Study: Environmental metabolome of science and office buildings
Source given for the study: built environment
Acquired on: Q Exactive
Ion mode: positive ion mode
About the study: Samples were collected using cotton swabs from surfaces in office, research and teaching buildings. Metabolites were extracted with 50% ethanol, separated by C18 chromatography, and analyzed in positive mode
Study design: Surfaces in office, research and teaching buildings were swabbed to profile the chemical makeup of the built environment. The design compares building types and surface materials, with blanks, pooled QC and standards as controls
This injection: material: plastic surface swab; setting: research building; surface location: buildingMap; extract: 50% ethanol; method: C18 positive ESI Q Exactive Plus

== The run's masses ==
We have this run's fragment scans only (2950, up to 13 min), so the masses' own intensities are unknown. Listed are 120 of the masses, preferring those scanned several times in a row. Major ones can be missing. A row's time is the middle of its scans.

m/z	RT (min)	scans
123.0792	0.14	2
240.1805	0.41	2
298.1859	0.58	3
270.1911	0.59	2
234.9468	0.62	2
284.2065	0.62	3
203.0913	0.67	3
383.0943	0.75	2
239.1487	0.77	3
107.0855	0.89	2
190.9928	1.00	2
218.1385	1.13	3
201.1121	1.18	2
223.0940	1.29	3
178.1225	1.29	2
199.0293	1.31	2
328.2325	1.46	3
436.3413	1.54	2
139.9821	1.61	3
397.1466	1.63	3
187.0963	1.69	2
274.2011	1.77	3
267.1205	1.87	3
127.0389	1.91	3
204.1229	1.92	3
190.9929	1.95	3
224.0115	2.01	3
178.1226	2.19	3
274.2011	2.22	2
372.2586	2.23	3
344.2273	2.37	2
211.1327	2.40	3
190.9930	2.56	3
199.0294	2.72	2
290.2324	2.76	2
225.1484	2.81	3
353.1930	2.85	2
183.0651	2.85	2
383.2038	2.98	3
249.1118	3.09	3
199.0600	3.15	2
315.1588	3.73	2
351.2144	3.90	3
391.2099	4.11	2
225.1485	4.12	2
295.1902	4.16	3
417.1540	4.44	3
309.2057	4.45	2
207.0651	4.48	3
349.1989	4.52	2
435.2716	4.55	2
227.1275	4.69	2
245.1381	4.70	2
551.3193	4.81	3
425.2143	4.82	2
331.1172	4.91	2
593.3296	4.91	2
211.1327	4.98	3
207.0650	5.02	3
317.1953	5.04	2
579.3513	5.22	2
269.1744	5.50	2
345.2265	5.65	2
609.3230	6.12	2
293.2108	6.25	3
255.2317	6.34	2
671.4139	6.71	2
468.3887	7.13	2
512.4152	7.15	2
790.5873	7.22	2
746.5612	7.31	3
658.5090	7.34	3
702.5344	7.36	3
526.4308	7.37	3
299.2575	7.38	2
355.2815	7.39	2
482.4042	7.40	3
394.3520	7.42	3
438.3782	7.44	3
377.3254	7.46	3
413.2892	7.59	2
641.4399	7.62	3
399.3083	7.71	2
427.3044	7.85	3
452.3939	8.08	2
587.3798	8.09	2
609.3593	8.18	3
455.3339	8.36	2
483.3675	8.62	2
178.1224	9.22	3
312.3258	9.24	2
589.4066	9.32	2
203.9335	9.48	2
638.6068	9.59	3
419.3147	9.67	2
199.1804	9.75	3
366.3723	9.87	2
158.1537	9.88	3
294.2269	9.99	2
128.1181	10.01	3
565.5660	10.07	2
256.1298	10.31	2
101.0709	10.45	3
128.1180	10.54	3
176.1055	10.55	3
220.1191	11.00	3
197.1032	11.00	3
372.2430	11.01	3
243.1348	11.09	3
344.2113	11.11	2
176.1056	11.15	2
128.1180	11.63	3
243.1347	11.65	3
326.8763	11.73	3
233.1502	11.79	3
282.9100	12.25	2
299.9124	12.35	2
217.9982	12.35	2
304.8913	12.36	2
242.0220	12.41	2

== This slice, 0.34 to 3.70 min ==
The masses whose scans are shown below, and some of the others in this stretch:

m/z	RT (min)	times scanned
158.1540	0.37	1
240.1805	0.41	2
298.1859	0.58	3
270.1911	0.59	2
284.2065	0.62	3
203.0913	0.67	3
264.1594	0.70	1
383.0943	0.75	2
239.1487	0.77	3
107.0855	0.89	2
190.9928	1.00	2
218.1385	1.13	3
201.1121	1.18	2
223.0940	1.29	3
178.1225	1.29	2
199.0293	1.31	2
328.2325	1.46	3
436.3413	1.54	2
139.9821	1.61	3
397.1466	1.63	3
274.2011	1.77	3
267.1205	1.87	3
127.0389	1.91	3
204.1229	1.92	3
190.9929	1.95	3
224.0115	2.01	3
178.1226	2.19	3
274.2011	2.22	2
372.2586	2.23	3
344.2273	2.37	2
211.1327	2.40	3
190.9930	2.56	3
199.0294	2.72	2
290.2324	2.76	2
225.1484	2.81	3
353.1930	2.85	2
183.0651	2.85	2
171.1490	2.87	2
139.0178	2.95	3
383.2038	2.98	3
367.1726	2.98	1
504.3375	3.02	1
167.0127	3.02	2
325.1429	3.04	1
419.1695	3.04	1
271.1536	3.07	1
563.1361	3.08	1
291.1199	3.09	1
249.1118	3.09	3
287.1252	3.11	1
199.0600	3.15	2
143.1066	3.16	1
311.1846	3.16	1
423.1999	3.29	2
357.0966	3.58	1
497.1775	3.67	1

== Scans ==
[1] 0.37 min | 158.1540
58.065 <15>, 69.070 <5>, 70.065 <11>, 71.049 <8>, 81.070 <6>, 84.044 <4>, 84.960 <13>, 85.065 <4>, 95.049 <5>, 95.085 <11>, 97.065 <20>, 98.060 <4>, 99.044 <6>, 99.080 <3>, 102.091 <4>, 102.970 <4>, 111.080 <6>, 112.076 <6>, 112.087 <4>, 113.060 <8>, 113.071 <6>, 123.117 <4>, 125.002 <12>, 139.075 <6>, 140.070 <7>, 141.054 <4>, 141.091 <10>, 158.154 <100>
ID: Ion C9H20NO+, likely [M+H]+ of C9H19NO; structure open.

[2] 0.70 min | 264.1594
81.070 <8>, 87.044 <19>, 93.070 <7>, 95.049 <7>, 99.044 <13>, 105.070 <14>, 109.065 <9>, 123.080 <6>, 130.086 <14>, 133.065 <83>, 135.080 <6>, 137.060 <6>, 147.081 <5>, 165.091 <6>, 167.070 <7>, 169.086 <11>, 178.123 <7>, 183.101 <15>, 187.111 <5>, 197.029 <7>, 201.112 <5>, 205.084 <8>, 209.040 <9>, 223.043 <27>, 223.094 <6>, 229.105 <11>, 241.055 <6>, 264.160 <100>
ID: Ion C15H22NO3+, likely [M+H]+ of C15H21NO3; structure open.
Peak assignments: 81.070 = C6H9+; 87.044 = C4H7O2+; 93.070 = C7H9+; 95.049 = C6H7O+; 99.044 = C5H7O2+; 105.070 = C8H9+; 109.065 = C7H9O+; 123.080 = C8H11O+; 130.086 = C6H12NO2+; 133.065 = C9H9O+; 135.080 = C9H11O+; 137.060 = C8H9O2+; 147.081 = C10H11O+; 165.091 = C10H13O2+; 167.070 = C9H11O3+; 169.086 = C9H13O3+; 178.123 = C11H16NO+; 183.101 = C10H15O3+; 187.111 = C13H15O+; 264.160 = C15H22NO3+ (precursor)

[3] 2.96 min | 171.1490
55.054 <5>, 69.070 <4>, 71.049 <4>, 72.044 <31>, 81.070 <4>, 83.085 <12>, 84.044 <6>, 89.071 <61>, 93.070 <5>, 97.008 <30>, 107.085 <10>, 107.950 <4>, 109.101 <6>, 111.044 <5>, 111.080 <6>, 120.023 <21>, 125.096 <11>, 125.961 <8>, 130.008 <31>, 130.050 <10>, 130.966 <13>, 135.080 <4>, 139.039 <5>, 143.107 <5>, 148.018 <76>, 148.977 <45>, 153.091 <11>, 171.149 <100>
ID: The ion is C9H19N2O+. This scan alone may not settle the call.

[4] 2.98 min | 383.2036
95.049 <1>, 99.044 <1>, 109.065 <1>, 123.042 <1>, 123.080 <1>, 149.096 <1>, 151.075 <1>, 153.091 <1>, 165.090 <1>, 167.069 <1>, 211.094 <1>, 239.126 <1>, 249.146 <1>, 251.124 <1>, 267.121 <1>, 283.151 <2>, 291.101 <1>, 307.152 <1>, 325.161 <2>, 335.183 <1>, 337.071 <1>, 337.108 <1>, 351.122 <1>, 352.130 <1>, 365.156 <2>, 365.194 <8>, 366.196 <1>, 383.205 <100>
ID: Ion C18H32NaO7+, likely [M+Na]+ of C18H32O7; structure open.

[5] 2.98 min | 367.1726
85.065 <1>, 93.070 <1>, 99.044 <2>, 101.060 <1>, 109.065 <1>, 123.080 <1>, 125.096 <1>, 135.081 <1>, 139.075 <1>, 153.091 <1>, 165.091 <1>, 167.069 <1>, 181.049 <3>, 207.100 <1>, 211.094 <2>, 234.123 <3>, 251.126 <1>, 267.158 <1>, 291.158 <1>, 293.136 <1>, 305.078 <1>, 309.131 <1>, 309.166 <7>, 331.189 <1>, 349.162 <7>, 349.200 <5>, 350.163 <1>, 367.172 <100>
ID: Ion C17H28NaO7+, likely [M+Na]+ of C17H28O7; structure open.
Peak assignments: 85.065 = C5H9O+; 93.070 = C7H9+; 99.044 = C5H7O2+; 101.060 = C5H9O2+; 109.065 = C7H9O+; 123.080 = C8H11O+; 135.081 = C9H11O+; 139.075 = C8H11O2+; 153.091 = C9H13O2+; 165.091 = C10H13O2+; 181.049 = C9H9O4+; 207.100 = C10H16NaO3+; 211.094 = C9H16NaO4+; 251.126 = C12H20NaO4+; 293.136 = C14H22NaO5+; 309.131 = C14H22NaO6+; 349.162 = C17H26NaO6+; 367.172 = C17H28NaO7+ (precursor)

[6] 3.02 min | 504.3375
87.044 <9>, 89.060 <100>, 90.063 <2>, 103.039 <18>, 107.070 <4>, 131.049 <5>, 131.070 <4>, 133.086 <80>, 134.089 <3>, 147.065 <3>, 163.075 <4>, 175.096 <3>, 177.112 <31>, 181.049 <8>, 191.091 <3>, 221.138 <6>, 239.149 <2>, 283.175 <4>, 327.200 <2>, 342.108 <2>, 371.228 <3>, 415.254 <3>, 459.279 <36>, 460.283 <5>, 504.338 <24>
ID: [M+NH4]+ of C22H46O11; best candidate, uncertain: CCOCCOCCOCCOCCOCCOCCOCCOCCOCCOCCO. Class: Organooxygen compounds.
Peak assignments: 87.044 = C4H7O2+; 89.060 = C4H9O2+; 103.039 = C4H7O3+; 131.049 = C9H7O+; 131.070 = C6H11O3+; 133.086 = C6H13O3+; 177.112 = C8H17O4+; 181.049 = C9H9O4+; 221.138 = C10H21O5+; 459.279 = C20H43O11+; 504.338 = C22H50NO11+ (precursor)
Ranked candidates for C22H46O11 [M+NH4]+: CCOCCOCCOCCOCCOCCOCCOCCOCCOCCOCCO, p=0.63; OCCOCCOCCOCCOCCCCOCCOCCOCCOCCOCCO, p=0.03; other, p=0.34

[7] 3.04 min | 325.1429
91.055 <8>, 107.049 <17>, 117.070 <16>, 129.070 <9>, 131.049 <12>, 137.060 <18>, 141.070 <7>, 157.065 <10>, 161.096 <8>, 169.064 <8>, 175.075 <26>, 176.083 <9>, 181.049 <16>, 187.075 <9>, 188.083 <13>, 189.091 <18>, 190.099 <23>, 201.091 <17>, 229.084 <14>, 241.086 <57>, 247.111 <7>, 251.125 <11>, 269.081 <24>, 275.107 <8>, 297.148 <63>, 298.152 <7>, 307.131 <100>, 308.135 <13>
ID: Ion C20H21O4+, likely [M+H]+ of C20H20O4; structure open.
Peak assignments: 91.055 = C7H7+; 107.049 = C7H7O+; 117.070 = C9H9+; 129.070 = C10H9+; 131.049 = C9H7O+; 137.060 = C8H9O2+; 141.070 = C11H9+; 157.065 = C11H9O+; 161.096 = C11H13O+; 169.064 = C12H9O+; 175.075 = C11H11O2+; 181.049 = C9H9O4+; 187.075 = C12H11O2+; 188.083 = C12H12O2+•; 189.091 = C12H13O2+; 190.099 = C12H14O2+•; 201.091 = C13H13O2+; 241.086 = C15H13O3+; 247.111 = C18H15O+; 269.081 = C16H13O4+; 275.107 = C19H15O2+; 297.148 = C19H21O3+

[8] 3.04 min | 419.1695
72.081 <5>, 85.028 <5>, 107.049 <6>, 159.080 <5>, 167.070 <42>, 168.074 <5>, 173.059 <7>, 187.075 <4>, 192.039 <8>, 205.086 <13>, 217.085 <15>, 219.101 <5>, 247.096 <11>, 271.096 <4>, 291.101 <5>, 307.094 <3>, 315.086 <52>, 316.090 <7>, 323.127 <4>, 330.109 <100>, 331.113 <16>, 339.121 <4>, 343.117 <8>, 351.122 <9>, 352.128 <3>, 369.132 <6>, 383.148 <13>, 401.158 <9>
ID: Likely syringaresinol, COc1cc(C2OCC3C(c4cc(OC)c(O)c(OC)c4)OCC23)cc(OC)c1O or a close isomer (C22H26O8, [M+H]+).
Peak assignments: 85.028 = C4H5O2+; 107.049 = C7H7O+; 159.080 = C11H11O+; 167.070 = C9H11O3+; 173.059 = C11H9O2+; 187.075 = C12H11O2+; 205.086 = C12H13O3+; 217.085 = C13H13O3+; 219.101 = C13H15O3+; 247.096 = C14H15O4+; 291.101 = C19H15O3+; 315.086 = C17H15O6+; 323.127 = C20H19O4+; 330.109 = C18H18O6+•; 343.117 = C19H19O6+; 351.122 = C21H19O5+; 369.132 = C21H21O6+; 383.148 = C22H23O6+
Ranked candidates for C22H26O8 [M+H]+: syringaresinol, COc1cc(C2OCC3C(c4cc(OC)c(O)c(OC)c4)OCC23)cc(OC)c1O, p=0.43; other, p=0.57

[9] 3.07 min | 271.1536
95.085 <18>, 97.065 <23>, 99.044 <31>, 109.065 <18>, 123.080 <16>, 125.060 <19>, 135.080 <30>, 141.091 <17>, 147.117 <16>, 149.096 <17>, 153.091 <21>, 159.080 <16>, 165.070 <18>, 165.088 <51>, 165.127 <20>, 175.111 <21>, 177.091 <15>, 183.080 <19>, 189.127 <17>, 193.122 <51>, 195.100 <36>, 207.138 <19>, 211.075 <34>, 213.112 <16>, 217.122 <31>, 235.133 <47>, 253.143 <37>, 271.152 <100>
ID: Losses from the precursor: H2O to 253.143, 2 H2O to 235.133, 3 H2O to 217.122, CH2O2 + H2O to 207.138. Small ions: 165.127 C11H17O+, 149.096 C10H13O+, 147.117 C11H15+, 141.091 C8H13O2+, 135.080 C9H11O+, 125.060 C7H9O2+, 123.080 C8H11O+, 109.065 C7H9O+, 99.044 C5H7O2+, 97.065 C6H9O+, 95.085 C7H11+.

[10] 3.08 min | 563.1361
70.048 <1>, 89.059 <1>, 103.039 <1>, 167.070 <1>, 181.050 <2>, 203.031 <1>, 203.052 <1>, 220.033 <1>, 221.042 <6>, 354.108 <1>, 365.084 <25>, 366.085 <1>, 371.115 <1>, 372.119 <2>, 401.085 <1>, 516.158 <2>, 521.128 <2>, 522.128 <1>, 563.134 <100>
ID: Tentatively COc1cc(C(=O)OCC2OC(Oc3c(OC)cc(C(=O)O)cc3OC)C(O)C(O)C2O)cc(OC)c1O or a related isomer (C24H28O14, [M+Na]+).
Peak assignments: 89.059 = C4H9O2+; 181.050 = C9H9O4+; 203.052 = C6H12NaO6+; 221.042 = C9H10NaO5+; 365.084 = C15H18NaO9+; 521.128 = C24H25O13+; 563.134 = C24H28NaO14+ (precursor)
Ranked candidates for C24H28O14 [M+Na]+: COc1cc(C(=O)OCC2OC(Oc3c(OC)cc(C(=O)O)cc3OC)C(O)C(O)C2O)cc(OC)c1O, p=0.40; COc1cc(C(=O)OCC2OC(OC(=O)c3cc(OC)c(O)c(OC)c3)C(O)C(O)C2O)cc(OC)c1O, p=0.16; other, p=0.44

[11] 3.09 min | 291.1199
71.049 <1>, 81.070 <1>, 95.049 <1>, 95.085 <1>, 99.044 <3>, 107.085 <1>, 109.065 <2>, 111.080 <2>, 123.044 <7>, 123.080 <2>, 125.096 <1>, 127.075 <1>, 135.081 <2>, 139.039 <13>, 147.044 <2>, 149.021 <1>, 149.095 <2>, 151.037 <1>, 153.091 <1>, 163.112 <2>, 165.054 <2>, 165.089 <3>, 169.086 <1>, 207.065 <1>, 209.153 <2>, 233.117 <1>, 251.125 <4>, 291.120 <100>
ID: Ion C14H20NaO5+, likely [M+Na]+ of C14H20O5; structure open.
Peak assignments: 71.049 = C4H7O+; 81.070 = C6H9+; 95.049 = C6H7O+; 95.085 = C7H11+; 99.044 = C5H7O2+; 107.085 = C8H11+; 109.065 = C7H9O+; 111.080 = C7H11O+; 123.044 = C7H7O2+; 123.080 = C8H11O+; 127.075 = C7H11O2+; 135.081 = C9H11O+; 139.039 = C7H7O3+; 147.044 = C9H7O2+; 149.021 = C6H6NaO3+; 149.095 = C10H13O+; 151.037 = C6H8NaO3+; 153.091 = C9H13O2+; 163.112 = C11H15O+; 165.054 = C9H9O3+; 165.089 = C8H14NaO2+; 169.086 = C9H13O3+; 207.065 = C11H11O4+; 233.117 = C14H17O3+; 291.120 = C14H20NaO5+ (precursor)

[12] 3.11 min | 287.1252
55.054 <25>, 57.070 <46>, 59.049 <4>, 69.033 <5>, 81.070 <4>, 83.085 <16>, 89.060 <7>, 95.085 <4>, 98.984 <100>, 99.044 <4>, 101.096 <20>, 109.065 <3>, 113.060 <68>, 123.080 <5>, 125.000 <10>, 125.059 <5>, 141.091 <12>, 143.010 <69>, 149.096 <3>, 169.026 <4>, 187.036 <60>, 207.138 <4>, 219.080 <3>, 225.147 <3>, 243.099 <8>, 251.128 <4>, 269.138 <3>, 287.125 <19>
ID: Ion C10H24O7P+, likely [M+H]+ of C10H23O7P; structure open. Class: Organic phosphoric acids and derivatives.
Peak assignments: 55.054 = C4H7+; 57.070 = C4H9+; 59.049 = C3H7O+; 69.033 = C4H5O+; 83.085 = C6H11+; 89.060 = C4H9O2+; 98.984 = H4O4P+; 99.044 = C5H7O2+; 101.096 = C6H13O+; 113.060 = C6H9O2+; 123.080 = C8H11O+; 125.000 = C2H6O4P+; 125.059 = C7H9O2+; 141.091 = C8H13O2+; 143.010 = C2H8O5P+; 169.026 = C4H10O5P+; 187.036 = C4H12O6P+; 243.099 = C8H20O6P+; 287.125 = C10H24O7P+ (precursor)
Ranked candidates for C10H23O7P [M+H]+: CCCCOCCOP(=O)(OCCO)OCCO (in silico), p=0.16; CCCCOCCOP(=O)(O)OCCOCCO (in silico), p=0.04; other, p=0.80

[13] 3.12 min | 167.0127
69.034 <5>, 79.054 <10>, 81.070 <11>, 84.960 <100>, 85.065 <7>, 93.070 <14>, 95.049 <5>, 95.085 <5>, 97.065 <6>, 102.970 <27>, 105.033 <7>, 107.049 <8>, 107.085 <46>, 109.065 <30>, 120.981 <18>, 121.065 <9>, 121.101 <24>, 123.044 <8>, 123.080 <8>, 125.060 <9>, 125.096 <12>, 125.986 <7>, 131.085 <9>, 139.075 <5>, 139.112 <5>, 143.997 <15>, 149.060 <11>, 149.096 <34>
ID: Reads as calcium adduct ion (CaC5H7N2O2+).

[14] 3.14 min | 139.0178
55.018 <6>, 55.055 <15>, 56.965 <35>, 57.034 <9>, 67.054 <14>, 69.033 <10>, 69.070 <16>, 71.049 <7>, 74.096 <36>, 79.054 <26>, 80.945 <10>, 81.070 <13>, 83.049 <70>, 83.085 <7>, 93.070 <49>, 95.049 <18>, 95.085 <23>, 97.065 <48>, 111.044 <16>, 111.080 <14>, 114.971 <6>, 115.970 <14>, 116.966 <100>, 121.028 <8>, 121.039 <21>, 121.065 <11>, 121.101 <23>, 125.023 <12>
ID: Small ions: 71.049 C4H7O+, 57.034 C3H5O+, 55.055 C4H7+.

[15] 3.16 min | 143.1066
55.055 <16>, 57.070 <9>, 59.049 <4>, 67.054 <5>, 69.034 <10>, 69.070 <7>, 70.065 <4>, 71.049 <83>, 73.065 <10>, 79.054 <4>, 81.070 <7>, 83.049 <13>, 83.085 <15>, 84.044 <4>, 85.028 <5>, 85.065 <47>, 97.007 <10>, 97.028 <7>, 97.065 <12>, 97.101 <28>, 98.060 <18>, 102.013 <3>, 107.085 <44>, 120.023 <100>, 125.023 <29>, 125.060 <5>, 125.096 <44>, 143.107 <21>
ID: The ion is C8H15O2+. May be an in-source fragment.
Peak assignments: 55.055 = C4H7+; 57.070 = C4H9+; 67.054 = C5H7+; 69.034 = C4H5O+; 69.070 = C5H9+; 71.049 = C4H7O+; 73.065 = C4H9O+; 79.054 = C6H7+; 81.070 = C6H9+; 83.049 = C5H7O+; 83.085 = C6H11+; 85.028 = C4H5O2+; 85.065 = C5H9O+; 97.065 = C6H9O+; 97.101 = C7H13+; 107.085 = C8H11+; 143.107 = C8H15O2+ (precursor)

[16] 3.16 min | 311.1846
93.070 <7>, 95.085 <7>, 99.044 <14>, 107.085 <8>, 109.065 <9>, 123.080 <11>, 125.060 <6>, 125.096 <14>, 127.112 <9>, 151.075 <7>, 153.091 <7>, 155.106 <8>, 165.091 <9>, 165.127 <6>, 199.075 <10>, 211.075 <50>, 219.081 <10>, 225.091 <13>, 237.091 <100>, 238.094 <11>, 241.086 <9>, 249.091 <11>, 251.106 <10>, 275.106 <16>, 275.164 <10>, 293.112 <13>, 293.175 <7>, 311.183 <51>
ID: Small ions: 165.127 C11H17O+, 155.106 C9H15O2+, 153.091 C9H13O2+, 151.075 C9H11O2+, 127.112 C8H15O+, 125.060 C7H9O2+, 123.080 C8H11O+, 109.065 C7H9O+, 107.085 C8H11+, 99.044 C5H7O2+, 95.085 C7H11+, 93.070 C7H9+.

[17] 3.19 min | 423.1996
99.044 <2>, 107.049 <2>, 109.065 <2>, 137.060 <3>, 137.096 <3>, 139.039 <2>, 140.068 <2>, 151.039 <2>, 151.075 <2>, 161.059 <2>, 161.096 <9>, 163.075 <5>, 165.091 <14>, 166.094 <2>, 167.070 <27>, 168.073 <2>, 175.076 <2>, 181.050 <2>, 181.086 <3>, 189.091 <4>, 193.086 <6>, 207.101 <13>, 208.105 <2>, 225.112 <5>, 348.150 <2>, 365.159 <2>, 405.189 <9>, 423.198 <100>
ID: Losses from the precursor: H2O to 405.189. Small ions: 139.039 C7H7O3+, 137.096 C9H13O+, 137.060 C8H9O2+, 109.065 C7H9O+, 107.049 C7H7O+, 99.044 C5H7O2+. Ranked ion formulas (unconfirmed): C20H32NaO8+ 0.33; C21H28N4NaO4+ 0.10.

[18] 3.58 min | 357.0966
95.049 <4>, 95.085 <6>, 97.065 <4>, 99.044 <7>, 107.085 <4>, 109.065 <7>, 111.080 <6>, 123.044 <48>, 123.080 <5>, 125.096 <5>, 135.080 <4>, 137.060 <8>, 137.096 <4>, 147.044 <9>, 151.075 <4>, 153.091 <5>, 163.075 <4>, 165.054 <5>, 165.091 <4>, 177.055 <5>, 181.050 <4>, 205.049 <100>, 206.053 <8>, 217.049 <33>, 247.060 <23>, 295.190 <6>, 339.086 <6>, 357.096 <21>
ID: Ion C19H17O7+, likely [M+H]+ of C19H16O7; structure open. Class: Flavonoids.
Peak assignments: 95.085 = C7H11+; 97.065 = C6H9O+; 99.044 = C5H7O2+; 107.085 = C8H11+; 109.065 = C7H9O+; 111.080 = C7H11O+; 123.044 = C7H7O2+; 123.080 = C8H11O+; 135.080 = C9H11O+; 137.060 = C8H9O2+; 147.044 = C9H7O2+; 163.075 = C10H11O2+; 165.054 = C9H9O3+; 177.055 = C10H9O3+; 181.050 = C9H9O4+; 205.049 = C11H9O4+; 217.049 = C12H9O4+; 247.060 = C13H11O5+; 339.086 = C19H15O6+; 357.096 = C19H17O7+ (precursor)

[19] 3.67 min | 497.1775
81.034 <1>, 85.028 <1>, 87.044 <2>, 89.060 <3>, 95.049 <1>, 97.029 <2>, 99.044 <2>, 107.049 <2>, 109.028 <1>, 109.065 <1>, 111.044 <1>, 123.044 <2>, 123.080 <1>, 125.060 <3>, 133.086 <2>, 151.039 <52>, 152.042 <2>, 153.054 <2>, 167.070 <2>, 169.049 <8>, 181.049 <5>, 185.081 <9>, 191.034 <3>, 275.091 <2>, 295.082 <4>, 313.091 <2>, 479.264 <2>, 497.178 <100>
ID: Ion C25H30NaO9+, likely [M+Na]+ of C25H30O9; structure open. Another ion of the same compound would help confirm this.
Peak assignments: 89.060 = C4H9O2+; 125.060 = C7H9O2+; 151.039 = C8H7O3+; 153.054 = C8H9O3+; 169.049 = C8H9O4+; 181.049 = C9H9O4+; 185.081 = C9H13O4+; 191.034 = C10H7O4+; 295.082 = C14H15O7+; 313.091 = C14H17O8+; 497.178 = C25H30NaO9+ (precursor)

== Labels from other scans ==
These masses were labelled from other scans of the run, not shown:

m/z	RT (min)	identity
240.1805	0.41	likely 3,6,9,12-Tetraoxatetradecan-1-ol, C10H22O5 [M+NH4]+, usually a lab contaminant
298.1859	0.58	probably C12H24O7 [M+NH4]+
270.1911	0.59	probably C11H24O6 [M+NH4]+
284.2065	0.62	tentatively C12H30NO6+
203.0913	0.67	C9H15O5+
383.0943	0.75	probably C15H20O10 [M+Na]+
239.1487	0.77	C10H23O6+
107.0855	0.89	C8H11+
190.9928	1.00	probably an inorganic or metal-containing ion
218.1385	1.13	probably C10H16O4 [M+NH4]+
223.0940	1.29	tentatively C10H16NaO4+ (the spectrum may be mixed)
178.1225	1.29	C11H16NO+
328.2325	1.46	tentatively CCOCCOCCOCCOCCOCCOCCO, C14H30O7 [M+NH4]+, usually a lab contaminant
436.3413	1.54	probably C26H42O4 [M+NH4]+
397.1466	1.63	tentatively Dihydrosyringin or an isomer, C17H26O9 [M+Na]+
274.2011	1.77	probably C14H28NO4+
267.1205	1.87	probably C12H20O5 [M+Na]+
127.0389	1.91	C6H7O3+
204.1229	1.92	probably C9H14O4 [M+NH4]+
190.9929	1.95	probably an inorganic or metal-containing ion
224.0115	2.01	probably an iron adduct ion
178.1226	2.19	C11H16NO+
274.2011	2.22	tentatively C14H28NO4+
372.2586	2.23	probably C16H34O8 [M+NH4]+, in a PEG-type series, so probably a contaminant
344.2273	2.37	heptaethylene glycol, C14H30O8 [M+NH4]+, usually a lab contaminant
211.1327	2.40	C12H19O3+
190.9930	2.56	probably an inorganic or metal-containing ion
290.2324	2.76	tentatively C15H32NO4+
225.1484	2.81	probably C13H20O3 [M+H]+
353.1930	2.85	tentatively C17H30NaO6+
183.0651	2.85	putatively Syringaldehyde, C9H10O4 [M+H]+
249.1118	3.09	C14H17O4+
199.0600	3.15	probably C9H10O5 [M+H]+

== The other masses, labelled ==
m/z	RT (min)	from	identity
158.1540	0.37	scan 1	probably C9H19NO [M+H]+
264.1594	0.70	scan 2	probably C15H21NO3 [M+H]+
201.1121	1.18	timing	probably [M+H]+ of the molecule that gives 218.1385 (C10H16O4)
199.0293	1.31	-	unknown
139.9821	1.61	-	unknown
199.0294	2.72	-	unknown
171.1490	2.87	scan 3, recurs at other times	probably C9H19N2O+ (perhaps background, or a peak's tail)
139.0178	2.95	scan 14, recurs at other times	unknown (perhaps background, or a peak's tail)
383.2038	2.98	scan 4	probably C18H32O7 [M+Na]+
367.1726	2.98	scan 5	probably C17H28O7 [M+Na]+
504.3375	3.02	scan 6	tentatively CCOCCOCCOCCOCCOCCOCCOCCOCCOCCOCCO, C22H46O11 [M+NH4]+, usually a lab contaminant
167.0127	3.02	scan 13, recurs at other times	probably a calcium adduct ion (perhaps background, or a peak's tail)
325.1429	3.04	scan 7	probably C20H20O4 [M+H]+
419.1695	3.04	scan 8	likely syringaresinol or an isomer, C22H26O8 [M+H]+
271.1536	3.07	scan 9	unknown
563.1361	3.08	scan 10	tentatively COc1cc(C(=O)OCC2OC(Oc3c(OC)cc(C(=O)O)cc3OC)C(O)C(O)C2O)cc(OC)c1O or an isomer, C24H28O14 [M+Na]+
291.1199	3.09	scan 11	probably C14H20O5 [M+Na]+
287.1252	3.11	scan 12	probably C10H23O7P [M+H]+
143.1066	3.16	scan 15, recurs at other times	C8H15O2+ (perhaps background, or a peak's tail)
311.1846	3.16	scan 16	unknown
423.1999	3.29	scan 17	unknown
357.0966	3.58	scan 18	probably C19H16O7 [M+H]+
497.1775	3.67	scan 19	probably C25H30O9 [M+Na]+

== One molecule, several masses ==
- At 1.13 min, 2 masses probably come from one molecule, C10H16O4: 218.1385 [M+NH4]+ and 201.1121 [M+H]+.